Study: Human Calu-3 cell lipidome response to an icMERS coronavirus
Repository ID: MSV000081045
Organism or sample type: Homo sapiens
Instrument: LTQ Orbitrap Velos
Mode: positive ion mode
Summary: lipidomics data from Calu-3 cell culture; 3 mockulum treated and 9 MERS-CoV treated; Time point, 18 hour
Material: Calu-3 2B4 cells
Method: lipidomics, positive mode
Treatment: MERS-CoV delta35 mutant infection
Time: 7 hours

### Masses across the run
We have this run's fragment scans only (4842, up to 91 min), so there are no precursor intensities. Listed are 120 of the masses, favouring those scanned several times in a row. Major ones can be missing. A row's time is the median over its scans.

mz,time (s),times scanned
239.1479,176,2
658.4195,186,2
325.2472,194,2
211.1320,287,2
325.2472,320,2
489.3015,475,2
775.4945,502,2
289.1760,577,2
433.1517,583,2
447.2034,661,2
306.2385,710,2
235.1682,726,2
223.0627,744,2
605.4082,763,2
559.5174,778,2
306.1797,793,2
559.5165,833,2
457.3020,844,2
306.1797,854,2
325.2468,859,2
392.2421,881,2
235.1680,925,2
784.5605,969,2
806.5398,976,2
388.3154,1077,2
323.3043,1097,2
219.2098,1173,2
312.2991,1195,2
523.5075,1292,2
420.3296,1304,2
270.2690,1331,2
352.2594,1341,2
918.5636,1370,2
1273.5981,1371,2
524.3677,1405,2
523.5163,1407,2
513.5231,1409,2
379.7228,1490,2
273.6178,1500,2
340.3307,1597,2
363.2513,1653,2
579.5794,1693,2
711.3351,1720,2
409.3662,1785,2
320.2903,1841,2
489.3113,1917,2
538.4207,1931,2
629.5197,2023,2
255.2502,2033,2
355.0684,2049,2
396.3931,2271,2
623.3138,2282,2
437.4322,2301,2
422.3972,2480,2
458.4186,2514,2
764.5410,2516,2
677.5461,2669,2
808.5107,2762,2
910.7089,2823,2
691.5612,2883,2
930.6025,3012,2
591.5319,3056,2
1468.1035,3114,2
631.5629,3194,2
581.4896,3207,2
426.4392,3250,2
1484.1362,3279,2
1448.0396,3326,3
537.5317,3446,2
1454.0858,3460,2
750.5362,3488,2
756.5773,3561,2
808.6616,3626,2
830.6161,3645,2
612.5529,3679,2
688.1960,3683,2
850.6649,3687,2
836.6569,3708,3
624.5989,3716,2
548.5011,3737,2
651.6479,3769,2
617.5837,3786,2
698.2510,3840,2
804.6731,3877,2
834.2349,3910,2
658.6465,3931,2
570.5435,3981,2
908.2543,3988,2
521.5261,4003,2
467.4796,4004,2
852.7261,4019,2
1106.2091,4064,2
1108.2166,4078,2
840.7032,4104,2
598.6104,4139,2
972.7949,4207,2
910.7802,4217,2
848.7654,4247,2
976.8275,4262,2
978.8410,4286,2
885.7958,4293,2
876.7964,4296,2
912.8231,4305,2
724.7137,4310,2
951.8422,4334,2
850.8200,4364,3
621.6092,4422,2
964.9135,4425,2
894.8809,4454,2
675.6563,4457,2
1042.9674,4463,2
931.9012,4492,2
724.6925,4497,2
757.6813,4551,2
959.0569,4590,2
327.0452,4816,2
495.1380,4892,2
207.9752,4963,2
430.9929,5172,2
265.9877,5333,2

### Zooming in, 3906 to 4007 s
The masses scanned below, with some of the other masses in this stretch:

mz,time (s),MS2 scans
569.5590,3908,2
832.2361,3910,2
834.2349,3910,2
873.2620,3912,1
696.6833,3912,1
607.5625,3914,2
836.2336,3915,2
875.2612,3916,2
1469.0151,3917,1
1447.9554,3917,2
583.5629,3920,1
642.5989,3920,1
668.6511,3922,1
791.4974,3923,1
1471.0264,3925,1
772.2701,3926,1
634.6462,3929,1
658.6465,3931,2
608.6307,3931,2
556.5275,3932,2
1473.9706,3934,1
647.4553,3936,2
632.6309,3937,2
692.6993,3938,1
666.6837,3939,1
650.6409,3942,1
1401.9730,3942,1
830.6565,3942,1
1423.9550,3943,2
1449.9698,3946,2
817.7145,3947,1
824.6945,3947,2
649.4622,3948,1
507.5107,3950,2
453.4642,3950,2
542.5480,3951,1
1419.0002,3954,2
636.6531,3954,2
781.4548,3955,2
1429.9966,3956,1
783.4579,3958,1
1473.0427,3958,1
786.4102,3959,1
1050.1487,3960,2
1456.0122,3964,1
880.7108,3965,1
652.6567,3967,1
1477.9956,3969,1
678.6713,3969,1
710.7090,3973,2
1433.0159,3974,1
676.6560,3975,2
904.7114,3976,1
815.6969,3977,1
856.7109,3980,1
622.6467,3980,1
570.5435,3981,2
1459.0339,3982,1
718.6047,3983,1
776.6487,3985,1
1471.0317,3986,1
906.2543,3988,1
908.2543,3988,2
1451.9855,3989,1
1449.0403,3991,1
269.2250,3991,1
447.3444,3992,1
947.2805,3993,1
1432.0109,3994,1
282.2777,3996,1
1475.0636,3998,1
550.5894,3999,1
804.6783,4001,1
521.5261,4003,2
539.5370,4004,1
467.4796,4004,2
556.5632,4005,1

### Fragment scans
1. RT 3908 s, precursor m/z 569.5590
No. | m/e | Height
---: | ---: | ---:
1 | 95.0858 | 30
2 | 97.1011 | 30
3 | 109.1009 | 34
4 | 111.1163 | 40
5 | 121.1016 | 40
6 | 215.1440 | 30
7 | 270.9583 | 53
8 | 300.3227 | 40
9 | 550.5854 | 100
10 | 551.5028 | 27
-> Fragments with one fitting formula: 121.1016 C9H13+, 111.1163 C8H15+, 109.1009 C8H13+, 97.1011 C7H13+, 95.0858 C7H11+. No formula scored well. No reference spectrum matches.

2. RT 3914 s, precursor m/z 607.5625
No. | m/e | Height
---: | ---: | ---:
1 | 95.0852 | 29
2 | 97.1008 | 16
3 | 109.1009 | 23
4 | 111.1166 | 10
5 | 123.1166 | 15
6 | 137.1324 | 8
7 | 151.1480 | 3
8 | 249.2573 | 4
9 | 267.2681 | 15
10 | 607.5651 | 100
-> The ion is C39H75O4+. Class: Glycerolipids.
Peak assignments: 95.0852: C7H11+; 97.1008: C7H13+; 109.1009: C8H13+; 111.1166: C8H15+; 123.1166: C9H15+; 137.1324: C10H17+; 151.1480: C11H19+; 249.2573: C18H33+; 267.2681: C18H35O+; 607.5651: C39H75O4+ precursor

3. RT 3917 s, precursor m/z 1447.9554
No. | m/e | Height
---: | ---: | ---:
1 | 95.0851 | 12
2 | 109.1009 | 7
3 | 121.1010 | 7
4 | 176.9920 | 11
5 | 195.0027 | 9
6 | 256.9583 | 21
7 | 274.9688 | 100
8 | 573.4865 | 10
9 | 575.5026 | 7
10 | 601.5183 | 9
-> Tentative composition C79H142NaO17P2+.
Peak assignments: 95.0851: C7H11+; 109.1009: C8H13+; 121.1010: C9H13+; 176.9920: C3H7NaO5P+; 195.0027: C3H9NaO6P+; 256.9583: C3H8NaO8P2+; 274.9688: C3H10NaO9P2+

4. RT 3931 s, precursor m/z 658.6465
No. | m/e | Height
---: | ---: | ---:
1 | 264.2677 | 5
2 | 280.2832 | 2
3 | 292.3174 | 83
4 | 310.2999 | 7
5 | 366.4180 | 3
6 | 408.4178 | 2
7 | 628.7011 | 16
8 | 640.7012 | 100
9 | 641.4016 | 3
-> The ion is C44H84NO2+. This scan alone may not settle the call. Some main peaks are unassigned, so the spectrum may be mixed.

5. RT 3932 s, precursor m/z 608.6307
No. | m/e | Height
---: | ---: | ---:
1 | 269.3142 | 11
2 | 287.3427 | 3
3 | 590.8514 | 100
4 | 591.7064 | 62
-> Tentative composition C40H82NO2+. Some main peaks are unassigned, so the spectrum may be mixed.

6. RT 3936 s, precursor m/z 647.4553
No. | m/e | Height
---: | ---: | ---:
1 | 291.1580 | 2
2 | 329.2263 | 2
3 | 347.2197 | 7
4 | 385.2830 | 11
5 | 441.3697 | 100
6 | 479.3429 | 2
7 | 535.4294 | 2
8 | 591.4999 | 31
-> The ion is C42H64O3P+. This scan alone may not settle the call.

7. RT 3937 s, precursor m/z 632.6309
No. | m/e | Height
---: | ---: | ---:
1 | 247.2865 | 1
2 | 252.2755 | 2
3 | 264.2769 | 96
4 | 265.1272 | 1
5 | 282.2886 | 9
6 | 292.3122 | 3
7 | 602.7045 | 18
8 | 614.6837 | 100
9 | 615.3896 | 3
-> The ion is C42H82NO2+. This scan alone may not settle the call. Some main peaks are unassigned, so the spectrum may be mixed.

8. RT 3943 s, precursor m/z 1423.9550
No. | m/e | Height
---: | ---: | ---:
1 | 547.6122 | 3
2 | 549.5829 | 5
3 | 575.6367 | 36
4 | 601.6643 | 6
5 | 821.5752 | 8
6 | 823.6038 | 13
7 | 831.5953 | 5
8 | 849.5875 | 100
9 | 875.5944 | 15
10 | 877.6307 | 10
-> Tentative composition C77H142NaO17P2+. This scan alone may not settle the call. Some main peaks are unassigned, so the spectrum may be mixed.

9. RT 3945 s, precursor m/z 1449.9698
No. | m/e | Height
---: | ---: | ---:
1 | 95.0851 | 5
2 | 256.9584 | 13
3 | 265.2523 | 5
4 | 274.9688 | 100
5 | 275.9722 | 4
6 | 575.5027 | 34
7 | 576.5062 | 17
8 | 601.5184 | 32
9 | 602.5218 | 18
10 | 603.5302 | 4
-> Tentative composition C79H144NaO17P2+.
Peak assignments: 95.0851: C7H11+; 256.9584: C3H8NaO8P2+; 265.2523: C18H33O+; 274.9688: C3H10NaO9P2+

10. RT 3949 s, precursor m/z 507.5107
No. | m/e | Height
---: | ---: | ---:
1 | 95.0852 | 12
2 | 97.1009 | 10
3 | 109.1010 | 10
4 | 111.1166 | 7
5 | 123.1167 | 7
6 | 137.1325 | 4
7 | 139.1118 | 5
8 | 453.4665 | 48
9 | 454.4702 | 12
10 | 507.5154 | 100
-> Tentative composition C34H67O2+.
Peak assignments: 95.0852: C7H11+; 97.1009: C7H13+; 109.1010: C8H13+; 111.1166: C8H15+; 123.1167: C9H15+; 137.1325: C10H17+; 139.1118: C9H15O+; 453.4665: C30H61O2+ loss of C4H6; 507.5154: C34H67O2+ precursor

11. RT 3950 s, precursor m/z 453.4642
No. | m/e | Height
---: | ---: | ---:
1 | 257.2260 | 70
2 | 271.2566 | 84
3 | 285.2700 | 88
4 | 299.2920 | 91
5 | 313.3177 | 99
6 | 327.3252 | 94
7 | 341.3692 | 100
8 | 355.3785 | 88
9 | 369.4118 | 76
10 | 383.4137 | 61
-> Tentative composition C30H61O2+. Some main peaks are unassigned, so the spectrum may be mixed.

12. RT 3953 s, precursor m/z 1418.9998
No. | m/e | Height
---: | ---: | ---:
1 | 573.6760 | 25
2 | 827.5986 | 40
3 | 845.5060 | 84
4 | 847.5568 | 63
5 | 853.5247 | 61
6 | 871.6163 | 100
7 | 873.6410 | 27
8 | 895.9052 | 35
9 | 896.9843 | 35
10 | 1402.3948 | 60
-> Tentative composition C77H146NO17P2+. Some main peaks are unassigned, so the spectrum may be mixed.

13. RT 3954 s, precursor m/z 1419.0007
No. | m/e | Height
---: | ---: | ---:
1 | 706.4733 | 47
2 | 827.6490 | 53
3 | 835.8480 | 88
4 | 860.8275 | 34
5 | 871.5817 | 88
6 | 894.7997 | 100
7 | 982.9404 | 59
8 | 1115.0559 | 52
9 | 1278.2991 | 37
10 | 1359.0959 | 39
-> Tentative composition C77H146NO17P2+. This scan alone may not settle the call. Some main peaks are unassigned, so the spectrum may be mixed.

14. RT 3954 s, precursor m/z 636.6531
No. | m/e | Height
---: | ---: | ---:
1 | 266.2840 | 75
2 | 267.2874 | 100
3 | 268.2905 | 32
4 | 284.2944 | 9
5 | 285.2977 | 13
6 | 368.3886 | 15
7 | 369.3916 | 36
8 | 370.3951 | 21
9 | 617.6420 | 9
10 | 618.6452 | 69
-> Tentative composition C42H84NO2+. The selected precursor is its M+2 isotope peak.

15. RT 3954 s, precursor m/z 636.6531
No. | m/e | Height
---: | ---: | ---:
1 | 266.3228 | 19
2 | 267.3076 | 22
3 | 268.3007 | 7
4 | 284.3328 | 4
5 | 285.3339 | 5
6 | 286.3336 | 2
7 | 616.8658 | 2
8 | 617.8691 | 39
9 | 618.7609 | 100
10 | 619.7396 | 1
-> Reads as inorganic or metal-containing ion. This scan alone may not settle the call.

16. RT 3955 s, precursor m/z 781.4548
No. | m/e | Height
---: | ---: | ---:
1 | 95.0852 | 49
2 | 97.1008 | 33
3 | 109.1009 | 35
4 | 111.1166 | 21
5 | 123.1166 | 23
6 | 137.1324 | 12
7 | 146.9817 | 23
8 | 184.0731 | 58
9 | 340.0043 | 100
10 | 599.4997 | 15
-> Fragments with one fitting formula: 137.1324 C10H17+, 123.1166 C9H15+, 111.1166 C8H15+, 109.1009 C8H13+, 97.1008 C7H13+, 95.0852 C7H11+. No formula scored well. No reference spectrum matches.

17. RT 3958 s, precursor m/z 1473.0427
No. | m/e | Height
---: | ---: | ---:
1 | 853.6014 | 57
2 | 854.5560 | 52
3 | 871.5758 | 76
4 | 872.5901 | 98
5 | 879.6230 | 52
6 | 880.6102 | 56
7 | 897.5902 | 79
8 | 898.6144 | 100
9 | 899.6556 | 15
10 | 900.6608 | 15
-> Tentative composition C81H152NO17P2+. This scan alone may not settle the call. Some main peaks are unassigned, so the spectrum may be mixed.

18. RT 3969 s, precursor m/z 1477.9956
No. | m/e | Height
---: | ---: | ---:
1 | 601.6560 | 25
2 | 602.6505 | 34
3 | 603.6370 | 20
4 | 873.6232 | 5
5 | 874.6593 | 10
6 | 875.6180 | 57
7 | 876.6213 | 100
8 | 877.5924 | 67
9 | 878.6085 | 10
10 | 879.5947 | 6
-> Tentative composition C81H148NaO17P2+. This scan alone may not settle the call. Some main peaks are unassigned, so the spectrum may be mixed.

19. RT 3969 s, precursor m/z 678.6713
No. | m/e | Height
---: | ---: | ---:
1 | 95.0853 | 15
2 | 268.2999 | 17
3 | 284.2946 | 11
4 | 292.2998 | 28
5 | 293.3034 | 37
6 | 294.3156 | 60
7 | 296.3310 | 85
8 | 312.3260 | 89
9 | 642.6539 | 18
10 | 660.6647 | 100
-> A weak lead: Cer 44:1;O2, C44H87NO3, [M+H]+.
Peak assignments: 95.0853: C7H11+; 268.2999: C18H38N+; 284.2946: C18H38NO+; 292.2998: C20H38N+; 294.3156: C20H40N+; 296.3310: C20H42N+; 312.3260: C20H42NO+; 642.6539: C44H84NO+ loss of 2 H2O; 660.6647: C44H86NO2+ loss of H2O

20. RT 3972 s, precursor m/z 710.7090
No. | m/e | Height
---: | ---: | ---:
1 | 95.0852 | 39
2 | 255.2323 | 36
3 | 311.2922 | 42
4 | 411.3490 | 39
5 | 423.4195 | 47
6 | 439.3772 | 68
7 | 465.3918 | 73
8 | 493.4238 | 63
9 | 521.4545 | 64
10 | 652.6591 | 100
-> Fragments with one fitting formula: 95.0852 C7H11+. No formula scored well. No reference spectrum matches.

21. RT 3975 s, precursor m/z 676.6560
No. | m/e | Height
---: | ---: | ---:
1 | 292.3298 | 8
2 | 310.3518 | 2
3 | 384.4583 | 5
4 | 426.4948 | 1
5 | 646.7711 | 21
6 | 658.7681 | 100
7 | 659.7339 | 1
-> The ion is C44H86NO3+. This scan alone may not settle the call. Some main peaks are unassigned, so the spectrum may be mixed.

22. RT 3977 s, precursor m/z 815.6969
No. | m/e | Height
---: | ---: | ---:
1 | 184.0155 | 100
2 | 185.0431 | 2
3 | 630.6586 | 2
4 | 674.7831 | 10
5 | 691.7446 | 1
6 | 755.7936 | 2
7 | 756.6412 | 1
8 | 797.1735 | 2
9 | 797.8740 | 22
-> Probably SM 42:1;O2, C47H96N2O6P, as [M]+.
Peak assignments: 184.0155: C7H7NO3P+

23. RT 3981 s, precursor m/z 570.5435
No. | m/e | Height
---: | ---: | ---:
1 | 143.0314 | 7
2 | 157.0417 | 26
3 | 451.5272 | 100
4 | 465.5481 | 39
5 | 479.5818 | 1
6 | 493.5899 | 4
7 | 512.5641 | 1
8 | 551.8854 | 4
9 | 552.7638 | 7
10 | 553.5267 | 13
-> Tentative composition C35H72NO4+.

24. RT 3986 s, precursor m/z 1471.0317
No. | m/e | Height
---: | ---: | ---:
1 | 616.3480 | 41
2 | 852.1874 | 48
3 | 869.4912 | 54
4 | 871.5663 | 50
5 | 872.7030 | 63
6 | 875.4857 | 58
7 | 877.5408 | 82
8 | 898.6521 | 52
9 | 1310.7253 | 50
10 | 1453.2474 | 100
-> Tentative composition C81H150NO17P2+. This scan alone may not settle the call. Some main peaks are unassigned, so the spectrum may be mixed.

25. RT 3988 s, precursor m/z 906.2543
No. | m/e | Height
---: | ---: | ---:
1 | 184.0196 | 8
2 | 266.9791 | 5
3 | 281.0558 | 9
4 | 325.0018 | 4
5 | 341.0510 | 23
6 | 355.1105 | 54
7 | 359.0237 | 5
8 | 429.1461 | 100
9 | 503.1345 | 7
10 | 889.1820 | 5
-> Reads as siloxane background ion. This scan alone may not settle the call.

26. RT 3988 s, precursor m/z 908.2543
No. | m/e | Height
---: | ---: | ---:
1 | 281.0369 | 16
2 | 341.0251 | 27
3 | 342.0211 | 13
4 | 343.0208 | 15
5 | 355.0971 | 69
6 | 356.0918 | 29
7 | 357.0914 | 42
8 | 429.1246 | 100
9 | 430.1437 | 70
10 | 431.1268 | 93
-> Reads as siloxane background ion. This scan alone may not settle the call.

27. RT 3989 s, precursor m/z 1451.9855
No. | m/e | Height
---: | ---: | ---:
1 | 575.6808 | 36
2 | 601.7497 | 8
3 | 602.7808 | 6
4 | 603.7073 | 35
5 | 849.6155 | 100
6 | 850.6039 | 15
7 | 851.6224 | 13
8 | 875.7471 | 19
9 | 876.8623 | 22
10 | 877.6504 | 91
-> Tentative composition C79H146NaO17P2+. This scan alone may not settle the call. Some main peaks are unassigned, so the spectrum may be mixed.

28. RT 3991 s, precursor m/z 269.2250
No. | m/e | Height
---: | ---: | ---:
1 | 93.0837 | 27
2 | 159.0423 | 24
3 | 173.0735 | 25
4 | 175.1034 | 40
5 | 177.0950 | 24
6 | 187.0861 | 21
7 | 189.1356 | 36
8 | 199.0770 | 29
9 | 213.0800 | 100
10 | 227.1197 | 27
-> Tentative composition C20H29+. This scan alone may not settle the call. Some main peaks are unassigned, so the spectrum may be mixed.

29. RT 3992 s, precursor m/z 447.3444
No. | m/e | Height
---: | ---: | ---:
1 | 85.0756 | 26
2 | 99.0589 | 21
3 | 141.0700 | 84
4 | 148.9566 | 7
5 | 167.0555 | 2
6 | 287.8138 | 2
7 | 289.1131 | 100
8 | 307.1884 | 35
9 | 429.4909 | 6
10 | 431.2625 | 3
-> Likely formula C28H46O4 ([M+H]+, ion C28H47O4+). Some main peaks are unassigned, so the spectrum may be mixed.

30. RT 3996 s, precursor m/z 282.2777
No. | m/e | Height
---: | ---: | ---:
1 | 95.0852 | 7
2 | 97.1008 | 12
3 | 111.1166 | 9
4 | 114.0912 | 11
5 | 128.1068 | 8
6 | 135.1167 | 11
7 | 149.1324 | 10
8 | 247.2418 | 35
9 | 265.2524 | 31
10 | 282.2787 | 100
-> A weak lead: FA 18:1 amide, C18H35NO, [M+H]+.
Peak assignments: 95.0852: C7H11+ loss of C11H25NO; 97.1008: C7H13+ loss of C11H23NO; 111.1166: C8H15+ loss of C10H21NO; 114.0912: C6H12NO+ loss of C12H24; 128.1068: C7H14NO+ loss of C11H22; 135.1167: C10H15+; 149.1324: C11H17+; 247.2418: C18H31+ loss of H2O + NH3; 265.2524: C18H33O+ loss of NH3; 282.2787: C18H36NO+ precursor

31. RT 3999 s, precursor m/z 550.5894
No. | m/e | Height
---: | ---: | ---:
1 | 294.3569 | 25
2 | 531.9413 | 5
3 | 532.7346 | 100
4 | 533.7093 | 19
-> Reads as inorganic or metal-containing ion.

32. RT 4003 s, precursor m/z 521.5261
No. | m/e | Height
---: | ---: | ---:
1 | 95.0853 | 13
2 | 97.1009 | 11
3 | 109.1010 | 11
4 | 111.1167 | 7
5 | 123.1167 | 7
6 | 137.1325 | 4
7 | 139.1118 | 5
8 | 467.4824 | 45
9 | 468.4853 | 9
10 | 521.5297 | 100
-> Ranked ion formulas (unconfirmed): C35H69O2+ 0.87. Under C35H69O2+: fragment formulas: 467.4824 C31H63O2+, 139.1118 C9H15O+, 137.1325 C10H17+, 123.1167 C9H15+, 111.1167 C8H15+, 109.1010 C8H13+, 97.1009 C7H13+, 95.0853 C7H11+. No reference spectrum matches.

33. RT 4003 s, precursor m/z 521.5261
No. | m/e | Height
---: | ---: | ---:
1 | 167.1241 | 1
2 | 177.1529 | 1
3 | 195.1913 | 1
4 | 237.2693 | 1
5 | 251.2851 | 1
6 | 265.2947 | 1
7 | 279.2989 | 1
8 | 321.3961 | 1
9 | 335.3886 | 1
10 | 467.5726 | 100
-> Tentative composition C35H69O2+. Another ion of the same compound would help confirm this. Some main peaks are unassigned, so the spectrum may be mixed.

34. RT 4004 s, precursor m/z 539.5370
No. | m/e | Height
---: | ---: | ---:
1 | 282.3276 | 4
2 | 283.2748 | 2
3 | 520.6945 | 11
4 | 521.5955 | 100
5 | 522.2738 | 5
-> Reads as inorganic or metal-containing ion.

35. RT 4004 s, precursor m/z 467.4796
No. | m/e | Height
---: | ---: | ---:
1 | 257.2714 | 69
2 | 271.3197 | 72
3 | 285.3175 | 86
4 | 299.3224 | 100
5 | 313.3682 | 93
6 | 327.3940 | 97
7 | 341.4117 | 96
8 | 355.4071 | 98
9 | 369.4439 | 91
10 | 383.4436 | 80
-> Tentative composition C31H63O2+. This scan alone may not settle the call. Some main peaks are unassigned, so the spectrum may be mixed.

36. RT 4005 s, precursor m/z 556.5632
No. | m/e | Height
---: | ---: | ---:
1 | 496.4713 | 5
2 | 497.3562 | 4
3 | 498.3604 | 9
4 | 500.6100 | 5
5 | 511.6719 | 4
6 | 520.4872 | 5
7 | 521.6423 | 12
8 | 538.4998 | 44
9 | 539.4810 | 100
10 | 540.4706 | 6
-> Tentative composition C35H74NO3+. This scan alone may not settle the call. Some main peaks are unassigned, so the spectrum may be mixed.

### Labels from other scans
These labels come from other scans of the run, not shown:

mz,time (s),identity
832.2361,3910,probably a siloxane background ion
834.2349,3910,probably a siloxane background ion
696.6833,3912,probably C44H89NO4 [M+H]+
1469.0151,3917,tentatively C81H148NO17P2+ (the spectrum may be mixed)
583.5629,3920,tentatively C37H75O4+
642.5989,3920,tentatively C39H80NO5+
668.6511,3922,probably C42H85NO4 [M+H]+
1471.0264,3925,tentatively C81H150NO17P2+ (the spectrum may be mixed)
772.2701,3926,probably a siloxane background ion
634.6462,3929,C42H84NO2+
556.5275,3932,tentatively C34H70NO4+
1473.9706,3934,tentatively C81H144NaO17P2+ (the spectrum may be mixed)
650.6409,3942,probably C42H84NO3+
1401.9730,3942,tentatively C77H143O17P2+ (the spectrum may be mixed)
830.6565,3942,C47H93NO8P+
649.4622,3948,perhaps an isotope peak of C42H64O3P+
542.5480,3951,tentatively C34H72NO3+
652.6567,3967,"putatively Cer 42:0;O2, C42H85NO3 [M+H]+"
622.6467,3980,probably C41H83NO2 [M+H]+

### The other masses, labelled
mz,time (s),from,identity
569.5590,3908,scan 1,no label
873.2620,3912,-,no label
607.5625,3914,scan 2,C39H75O4+
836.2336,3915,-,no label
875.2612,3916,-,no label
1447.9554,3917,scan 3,tentatively C79H142NaO17P2+
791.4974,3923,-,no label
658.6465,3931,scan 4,probably C44H84NO2+ (the spectrum may be mixed)
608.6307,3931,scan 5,tentatively C40H82NO2+ (the spectrum may be mixed)
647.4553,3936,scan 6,probably C42H64O3P+
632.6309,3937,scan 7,probably C42H82NO2+ (the spectrum may be mixed)
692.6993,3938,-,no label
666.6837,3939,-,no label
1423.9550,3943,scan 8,tentatively C77H142NaO17P2+ (the spectrum may be mixed)
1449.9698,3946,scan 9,tentatively C79H144NaO17P2+
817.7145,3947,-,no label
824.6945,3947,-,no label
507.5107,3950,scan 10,tentatively C34H67O2+
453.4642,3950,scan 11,tentatively C30H61O2+ (the spectrum may be mixed)
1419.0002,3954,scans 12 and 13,tentatively C77H146NO17P2+ (the spectrum may be mixed)
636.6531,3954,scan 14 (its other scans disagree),perhaps an isotope peak of C42H84NO2+
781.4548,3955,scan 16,no label
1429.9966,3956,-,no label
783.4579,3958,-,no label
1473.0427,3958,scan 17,tentatively C81H152NO17P2+ (the spectrum may be mixed)
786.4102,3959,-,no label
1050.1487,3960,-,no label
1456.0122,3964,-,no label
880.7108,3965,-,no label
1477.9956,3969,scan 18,tentatively C81H148NaO17P2+ (the spectrum may be mixed)
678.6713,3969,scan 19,"tentatively Cer 44:1;O2, C44H87NO3 [M+H]+"
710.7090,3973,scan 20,no label
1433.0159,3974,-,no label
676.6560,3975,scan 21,probably C44H86NO3+ (the spectrum may be mixed)
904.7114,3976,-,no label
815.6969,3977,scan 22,"likely SM 42:1;O2, C47H96N2O6P [M]+"
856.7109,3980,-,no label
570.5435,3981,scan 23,tentatively C35H72NO4+
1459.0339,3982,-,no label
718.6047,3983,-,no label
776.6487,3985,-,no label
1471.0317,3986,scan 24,tentatively C81H150NO17P2+ (the spectrum may be mixed)
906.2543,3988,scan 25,probably a siloxane background ion
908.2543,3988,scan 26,probably a siloxane background ion
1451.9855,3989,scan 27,tentatively C79H146NaO17P2+ (the spectrum may be mixed)
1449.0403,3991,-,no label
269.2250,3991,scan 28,tentatively C20H29+ (the spectrum may be mixed)
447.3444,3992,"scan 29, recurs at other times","probably C28H46O4 [M+H]+ (the spectrum may be mixed) (perhaps background, or a peak's tail)"
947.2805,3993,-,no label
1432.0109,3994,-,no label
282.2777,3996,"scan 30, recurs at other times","tentatively FA 18:1 amide, C18H35NO [M+H]+, usually a lab contaminant (perhaps background, or a peak's tail)"
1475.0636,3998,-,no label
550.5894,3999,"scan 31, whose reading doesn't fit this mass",no label
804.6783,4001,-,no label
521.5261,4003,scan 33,tentatively C35H69O2+ (the spectrum may be mixed)
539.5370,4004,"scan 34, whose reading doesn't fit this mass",no label
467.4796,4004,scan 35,tentatively C31H63O2+ (the spectrum may be mixed)
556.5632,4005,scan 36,tentatively C35H74NO3+ (the spectrum may be mixed)